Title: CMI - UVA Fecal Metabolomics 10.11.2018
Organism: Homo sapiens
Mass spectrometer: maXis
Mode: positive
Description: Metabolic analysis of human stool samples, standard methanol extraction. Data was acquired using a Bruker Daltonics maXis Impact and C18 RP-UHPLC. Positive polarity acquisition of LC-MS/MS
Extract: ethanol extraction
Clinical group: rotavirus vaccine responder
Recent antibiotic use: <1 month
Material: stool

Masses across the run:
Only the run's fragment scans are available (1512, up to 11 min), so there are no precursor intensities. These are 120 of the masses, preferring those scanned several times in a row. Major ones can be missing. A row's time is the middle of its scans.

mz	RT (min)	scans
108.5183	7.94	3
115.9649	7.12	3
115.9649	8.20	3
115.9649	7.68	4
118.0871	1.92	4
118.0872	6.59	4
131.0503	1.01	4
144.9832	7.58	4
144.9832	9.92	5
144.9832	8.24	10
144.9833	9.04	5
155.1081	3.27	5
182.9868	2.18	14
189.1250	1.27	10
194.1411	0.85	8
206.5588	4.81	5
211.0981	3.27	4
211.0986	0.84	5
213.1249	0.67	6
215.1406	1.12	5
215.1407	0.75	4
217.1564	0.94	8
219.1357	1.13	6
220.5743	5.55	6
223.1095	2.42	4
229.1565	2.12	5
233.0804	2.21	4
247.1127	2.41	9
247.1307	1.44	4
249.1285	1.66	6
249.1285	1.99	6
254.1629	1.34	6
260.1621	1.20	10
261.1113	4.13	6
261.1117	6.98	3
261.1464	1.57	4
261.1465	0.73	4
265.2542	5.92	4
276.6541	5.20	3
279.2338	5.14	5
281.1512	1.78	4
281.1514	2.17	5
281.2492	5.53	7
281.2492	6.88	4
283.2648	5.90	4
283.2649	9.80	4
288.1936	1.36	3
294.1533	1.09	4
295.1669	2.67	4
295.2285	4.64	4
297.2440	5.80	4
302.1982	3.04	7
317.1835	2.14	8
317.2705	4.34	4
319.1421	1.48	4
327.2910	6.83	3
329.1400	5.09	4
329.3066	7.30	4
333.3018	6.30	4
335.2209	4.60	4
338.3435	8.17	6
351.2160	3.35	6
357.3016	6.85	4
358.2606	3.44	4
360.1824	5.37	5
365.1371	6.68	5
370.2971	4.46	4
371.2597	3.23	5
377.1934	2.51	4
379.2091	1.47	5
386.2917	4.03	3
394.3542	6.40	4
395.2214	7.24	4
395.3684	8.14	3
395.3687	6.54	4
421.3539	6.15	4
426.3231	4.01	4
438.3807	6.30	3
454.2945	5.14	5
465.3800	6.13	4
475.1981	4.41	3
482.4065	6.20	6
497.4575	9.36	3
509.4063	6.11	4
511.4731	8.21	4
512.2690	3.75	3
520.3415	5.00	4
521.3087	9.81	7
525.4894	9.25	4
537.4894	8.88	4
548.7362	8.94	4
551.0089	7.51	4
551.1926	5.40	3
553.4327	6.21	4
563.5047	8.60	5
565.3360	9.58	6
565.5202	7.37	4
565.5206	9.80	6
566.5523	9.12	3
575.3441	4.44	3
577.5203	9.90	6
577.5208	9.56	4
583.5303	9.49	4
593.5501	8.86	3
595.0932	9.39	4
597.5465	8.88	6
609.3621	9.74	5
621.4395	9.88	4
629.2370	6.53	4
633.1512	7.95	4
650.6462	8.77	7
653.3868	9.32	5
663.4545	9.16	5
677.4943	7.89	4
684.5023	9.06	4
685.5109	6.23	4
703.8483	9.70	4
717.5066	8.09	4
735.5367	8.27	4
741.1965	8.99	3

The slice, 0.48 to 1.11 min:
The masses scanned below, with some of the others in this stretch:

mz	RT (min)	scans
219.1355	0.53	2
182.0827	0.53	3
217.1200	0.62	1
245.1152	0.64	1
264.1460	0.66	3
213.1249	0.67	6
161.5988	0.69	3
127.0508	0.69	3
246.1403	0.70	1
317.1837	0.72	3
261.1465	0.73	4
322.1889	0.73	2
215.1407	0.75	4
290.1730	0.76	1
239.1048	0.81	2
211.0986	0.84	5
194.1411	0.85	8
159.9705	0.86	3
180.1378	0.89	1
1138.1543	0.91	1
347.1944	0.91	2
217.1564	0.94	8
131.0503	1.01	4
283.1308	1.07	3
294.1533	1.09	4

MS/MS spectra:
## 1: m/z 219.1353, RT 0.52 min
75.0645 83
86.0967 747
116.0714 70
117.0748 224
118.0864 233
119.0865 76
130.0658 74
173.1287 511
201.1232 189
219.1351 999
Fragment formulas: 173.1287 C8H17N2O2+, 130.0658 C9H8N+, 118.0864 C5H12NO2+, 86.0967 C5H12N+. C9H19N2O4+; most likely C9H18N2O4 as [M+H]+. No structure assigned. Class: Carboxylic acids and derivatives.

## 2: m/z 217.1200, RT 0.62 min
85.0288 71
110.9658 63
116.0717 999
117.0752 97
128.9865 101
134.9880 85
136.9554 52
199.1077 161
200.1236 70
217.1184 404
Assigned ions: 116.0717 C5H10NO2+, 85.0288 C4H5O2+. Tentative composition C9H17N2O4+. Class: Carboxylic acids and derivatives.

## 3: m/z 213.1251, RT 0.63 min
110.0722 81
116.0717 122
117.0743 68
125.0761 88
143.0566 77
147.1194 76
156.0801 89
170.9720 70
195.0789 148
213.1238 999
Tentative composition C10H17N2O3+. A better scan would help confirm this.

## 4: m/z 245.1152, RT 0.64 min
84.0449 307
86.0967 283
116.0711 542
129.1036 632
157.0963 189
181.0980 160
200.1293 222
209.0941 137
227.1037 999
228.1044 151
Losses from the precursor: 2 H2O to 209.0941. Fragments: 227.1037 C10H15N2O4+, 129.1036 C6H13N2O+, 116.0711 C5H10NO2+, 84.0449 C4H6NO+. Tentative composition C10H17N2O5+. Class: Carboxylic acids and derivatives.

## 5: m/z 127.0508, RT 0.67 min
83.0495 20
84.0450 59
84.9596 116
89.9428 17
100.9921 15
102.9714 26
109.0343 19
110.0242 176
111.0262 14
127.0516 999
Losses from the precursor: NH3 to 110.0242, HNCO to 84.0450. C5H7N2O2+; most likely C5H6N2O2 as [M+H]+. No structure assigned. Class: Diazines. A better scan would help confirm this.
Candidates for C5H6N2O2 [M+H]+, with the chance of each:
Thymine, Cc1cnc(O)nc1O: 0.31
none of these: 0.69

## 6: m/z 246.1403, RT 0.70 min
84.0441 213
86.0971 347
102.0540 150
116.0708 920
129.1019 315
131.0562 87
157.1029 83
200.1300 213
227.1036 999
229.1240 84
No annotation.

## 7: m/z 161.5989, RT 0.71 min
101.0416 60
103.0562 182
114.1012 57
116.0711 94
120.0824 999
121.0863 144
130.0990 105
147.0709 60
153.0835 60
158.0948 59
No annotation.

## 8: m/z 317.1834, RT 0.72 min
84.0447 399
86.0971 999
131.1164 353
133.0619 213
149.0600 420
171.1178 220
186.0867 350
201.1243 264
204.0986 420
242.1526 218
Losses from the precursor: C2H5NO2 to 242.1526. Fragments: 204.0986 C7H14N3O4+, 149.0600 C9H9O2+, 86.0971 C5H12N+, 84.0447 C4H6NO+. Tentative composition C13H25N4O5+.
Candidates for C13H24N4O5 [M+H]+, with the chance of each:
Ile-Ala-Asn, CCC(C)C(N)C(=O)NC(C)C(=O)NC(CC(N)=O)C(=O)O: 0.14
Ile-Asn-Ala, CCC(C)C(N)C(=O)NC(CC(N)=O)C(=O)NC(C)C(=O)O: 0.08
Leu-Gln-Gly, CC(C)CC(N)C(=O)NC(CCC(N)=O)C(=O)NCC(=O)O: 0.06
Ile-Gln-Gly, CCC(C)C(N)C(=O)NC(CCC(N)=O)C(=O)NCC(=O)O: 0.04
Ile-Gly-Gln, CCC(C)C(N)C(=O)NCC(=O)NC(CCC(N)=O)C(=O)O: 0.04
none of these: 0.64

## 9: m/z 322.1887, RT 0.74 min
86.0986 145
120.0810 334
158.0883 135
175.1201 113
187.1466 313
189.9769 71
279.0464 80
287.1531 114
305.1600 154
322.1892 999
Losses from the precursor: H2O + NH3 to 287.1531. Assigned product ions: 287.1531 C15H19N4O2+, 187.1466 C9H19N2O2+, 120.0810 C8H10N+. [M+H]+ of C15H23N5O3; a weak lead is N=C(N)NCCCC(NC(=O)C(N)Cc1ccccc1)C(=O)O or something close to it.

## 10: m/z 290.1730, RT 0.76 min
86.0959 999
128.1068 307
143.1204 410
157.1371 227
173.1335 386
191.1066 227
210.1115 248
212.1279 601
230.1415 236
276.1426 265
Losses from the precursor: C6H6 to 212.1279.

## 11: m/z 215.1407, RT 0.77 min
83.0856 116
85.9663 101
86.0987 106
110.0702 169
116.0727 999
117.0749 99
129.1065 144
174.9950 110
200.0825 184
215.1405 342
Losses from the precursor: C5H7NO3 to 86.0987. Tentative composition C10H19N2O3+. A better scan would help confirm this. Much of the strong signal is not assigned to this ion.

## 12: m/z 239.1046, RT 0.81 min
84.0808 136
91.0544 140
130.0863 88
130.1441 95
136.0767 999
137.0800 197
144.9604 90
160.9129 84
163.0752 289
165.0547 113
Peaks explained: 136.0767 C8H10NO+, 130.0863 C6H12NO2+, 91.0544 C7H7+, 84.0808 C5H10N+. Tentative composition C11H15N2O4+. Class: Carboxylic acids and derivatives.

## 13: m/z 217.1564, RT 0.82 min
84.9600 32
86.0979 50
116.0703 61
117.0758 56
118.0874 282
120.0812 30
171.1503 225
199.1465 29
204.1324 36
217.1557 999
Losses from the precursor: H2O to 199.1465, CH2O2 to 171.1503. Fragment formulas: 171.1503 C9H19N2O+, 118.0874 C5H12NO2+. C10H21N2O3+; most likely C10H20N2O3 as [M+H]+. No structure assigned. Class: Carboxylic acids and derivatives.

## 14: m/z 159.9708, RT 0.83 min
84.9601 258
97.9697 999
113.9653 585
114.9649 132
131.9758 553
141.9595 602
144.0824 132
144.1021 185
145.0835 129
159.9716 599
Losses from the precursor: H2O to 141.9595, CO to 131.9758, CH2O2 to 113.9653. Assigned ions: 141.9595 C4NO3S+, 113.9653 C3NO2S+, 97.9697 C3NOS+. Tentative composition C4H2NO4S+.

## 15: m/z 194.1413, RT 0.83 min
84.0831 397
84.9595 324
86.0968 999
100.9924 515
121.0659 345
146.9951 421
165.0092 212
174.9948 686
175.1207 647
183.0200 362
Tentative composition C9H16N5+. This spectrum alone may not be enough to confirm it. Much of the strong signal is not assigned to this ion.

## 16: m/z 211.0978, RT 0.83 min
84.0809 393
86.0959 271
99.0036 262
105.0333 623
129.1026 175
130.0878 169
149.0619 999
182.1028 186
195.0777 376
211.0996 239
By mass alone: 130.0878 C6H12NO2+.

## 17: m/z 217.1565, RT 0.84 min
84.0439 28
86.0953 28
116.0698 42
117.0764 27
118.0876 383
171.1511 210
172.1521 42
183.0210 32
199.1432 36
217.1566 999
Losses from the precursor: CH2O2 to 171.1511. C10H21N2O3+; most likely C10H20N2O3 as [M+H]+. No structure assigned. A better scan would help confirm this.

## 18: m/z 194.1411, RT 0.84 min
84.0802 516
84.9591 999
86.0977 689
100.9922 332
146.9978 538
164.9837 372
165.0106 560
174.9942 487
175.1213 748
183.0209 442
By mass alone: 86.0977 C5H12N+. Possible markers: 86.0977 (leucine or isoleucine immonium).

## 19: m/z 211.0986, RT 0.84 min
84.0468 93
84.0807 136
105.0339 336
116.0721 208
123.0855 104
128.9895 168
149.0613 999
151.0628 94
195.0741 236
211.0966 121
By mass alone: 116.0721 C5H10NO2+, 84.0807 C5H10N+.

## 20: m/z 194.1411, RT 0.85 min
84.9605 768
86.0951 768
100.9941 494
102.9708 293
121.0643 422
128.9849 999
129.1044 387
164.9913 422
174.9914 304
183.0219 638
By mass alone: 129.1044 C6H13N2O+.

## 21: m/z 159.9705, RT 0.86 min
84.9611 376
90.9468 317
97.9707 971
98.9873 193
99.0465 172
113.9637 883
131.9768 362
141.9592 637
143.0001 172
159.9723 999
Losses from the precursor: H2O to 141.9592, CO to 131.9768. Assigned ions: 131.9768 C3H2NO3S+, 97.9707 C3NOS+. Tentative composition C4H2NO4S+.

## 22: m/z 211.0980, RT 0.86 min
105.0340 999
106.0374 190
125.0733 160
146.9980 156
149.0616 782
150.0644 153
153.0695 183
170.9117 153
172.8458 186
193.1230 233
No annotation.

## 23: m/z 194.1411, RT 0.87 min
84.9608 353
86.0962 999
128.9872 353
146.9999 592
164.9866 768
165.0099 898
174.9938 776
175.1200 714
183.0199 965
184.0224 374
By mass alone: 86.0962 C5H12N+. Possible markers: 86.0962 (leucine or isoleucine immonium).

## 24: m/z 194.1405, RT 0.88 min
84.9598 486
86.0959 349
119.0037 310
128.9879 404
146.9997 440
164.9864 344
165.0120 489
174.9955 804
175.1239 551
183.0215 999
No confident match or formula.

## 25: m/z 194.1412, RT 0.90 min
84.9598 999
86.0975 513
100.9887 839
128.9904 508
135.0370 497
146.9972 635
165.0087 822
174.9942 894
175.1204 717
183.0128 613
By mass alone: 86.0975 C5H12N+. Possible markers: 86.0975 (leucine or isoleucine immonium).

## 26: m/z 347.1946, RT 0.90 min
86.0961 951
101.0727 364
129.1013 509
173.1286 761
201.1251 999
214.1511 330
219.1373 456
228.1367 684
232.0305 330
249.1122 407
By mass alone: 101.0727 C4H9N2O+, 86.0961 C5H12N+. Possible markers: 86.0961 (leucine or isoleucine immonium).

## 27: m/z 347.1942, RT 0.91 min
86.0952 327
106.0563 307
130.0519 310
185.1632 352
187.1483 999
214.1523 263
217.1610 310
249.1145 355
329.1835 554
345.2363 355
Losses from the precursor: H2O to 329.1835.

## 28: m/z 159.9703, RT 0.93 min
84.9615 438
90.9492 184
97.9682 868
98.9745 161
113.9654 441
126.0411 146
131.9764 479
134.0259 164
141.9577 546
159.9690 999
Losses from the precursor: CO to 131.9764, CH2O2 to 113.9654.

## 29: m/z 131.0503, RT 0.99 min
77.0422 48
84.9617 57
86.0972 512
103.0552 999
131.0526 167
Losses from the precursor: CO to 103.0552. By mass alone: 103.0552 C8H7+.

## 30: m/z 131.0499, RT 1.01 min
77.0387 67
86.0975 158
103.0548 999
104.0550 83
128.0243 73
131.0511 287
Losses from the precursor: CO to 103.0548. By mass alone: 103.0548 C8H7+, 77.0387 C6H5+.

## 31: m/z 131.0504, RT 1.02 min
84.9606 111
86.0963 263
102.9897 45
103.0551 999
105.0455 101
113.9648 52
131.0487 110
Losses from the precursor: CO to 103.0551. By mass alone: 103.0551 C8H7+.

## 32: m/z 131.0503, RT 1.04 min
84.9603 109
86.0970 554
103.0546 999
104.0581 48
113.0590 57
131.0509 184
Losses from the precursor: CO to 103.0546. By mass alone: 103.0546 C8H7+.

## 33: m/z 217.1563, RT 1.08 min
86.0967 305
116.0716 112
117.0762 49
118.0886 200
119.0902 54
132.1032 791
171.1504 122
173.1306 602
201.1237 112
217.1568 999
Fragment formulas: 173.1306 C8H17N2O2+, 132.1032 C6H14NO2+, 86.0967 C5H12N+. C10H21N2O3+; most likely C10H20N2O3 as [M+H]+. No structure assigned. Class: Carboxylic acids and derivatives.

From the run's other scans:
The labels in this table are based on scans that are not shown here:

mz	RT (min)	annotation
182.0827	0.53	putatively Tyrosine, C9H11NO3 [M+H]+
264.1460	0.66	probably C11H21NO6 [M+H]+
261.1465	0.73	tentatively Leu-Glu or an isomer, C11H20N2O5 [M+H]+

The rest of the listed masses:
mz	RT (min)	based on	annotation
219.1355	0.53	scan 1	probably C9H18N2O4 [M+H]+
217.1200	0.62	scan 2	tentatively C9H17N2O4+
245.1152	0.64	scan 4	tentatively C10H17N2O5+
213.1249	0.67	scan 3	tentatively C10H17N2O3+
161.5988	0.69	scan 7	no label
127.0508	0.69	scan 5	probably C5H6N2O2 [M+H]+
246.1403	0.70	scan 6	no label
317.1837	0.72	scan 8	tentatively C13H25N4O5+
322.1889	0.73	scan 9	tentatively N=C(N)NCCCC(NC(=O)C(N)Cc1ccccc1)C(=O)O or an isomer, C15H23N5O3 [M+H]+
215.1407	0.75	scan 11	tentatively C10H19N2O3+ (the spectrum may be mixed)
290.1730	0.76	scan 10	no label
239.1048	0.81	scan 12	tentatively C11H15N2O4+
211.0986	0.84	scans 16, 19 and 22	no label
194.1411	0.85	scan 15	tentatively C9H16N5+ (the spectrum may be mixed)
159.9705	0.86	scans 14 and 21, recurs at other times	tentatively C4H2NO4S+ (perhaps background, or a peak's tail)
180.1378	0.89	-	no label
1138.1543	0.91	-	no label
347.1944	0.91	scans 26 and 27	no label
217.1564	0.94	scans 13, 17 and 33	probably C10H20N2O3 [M+H]+
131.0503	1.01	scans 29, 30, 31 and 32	no label
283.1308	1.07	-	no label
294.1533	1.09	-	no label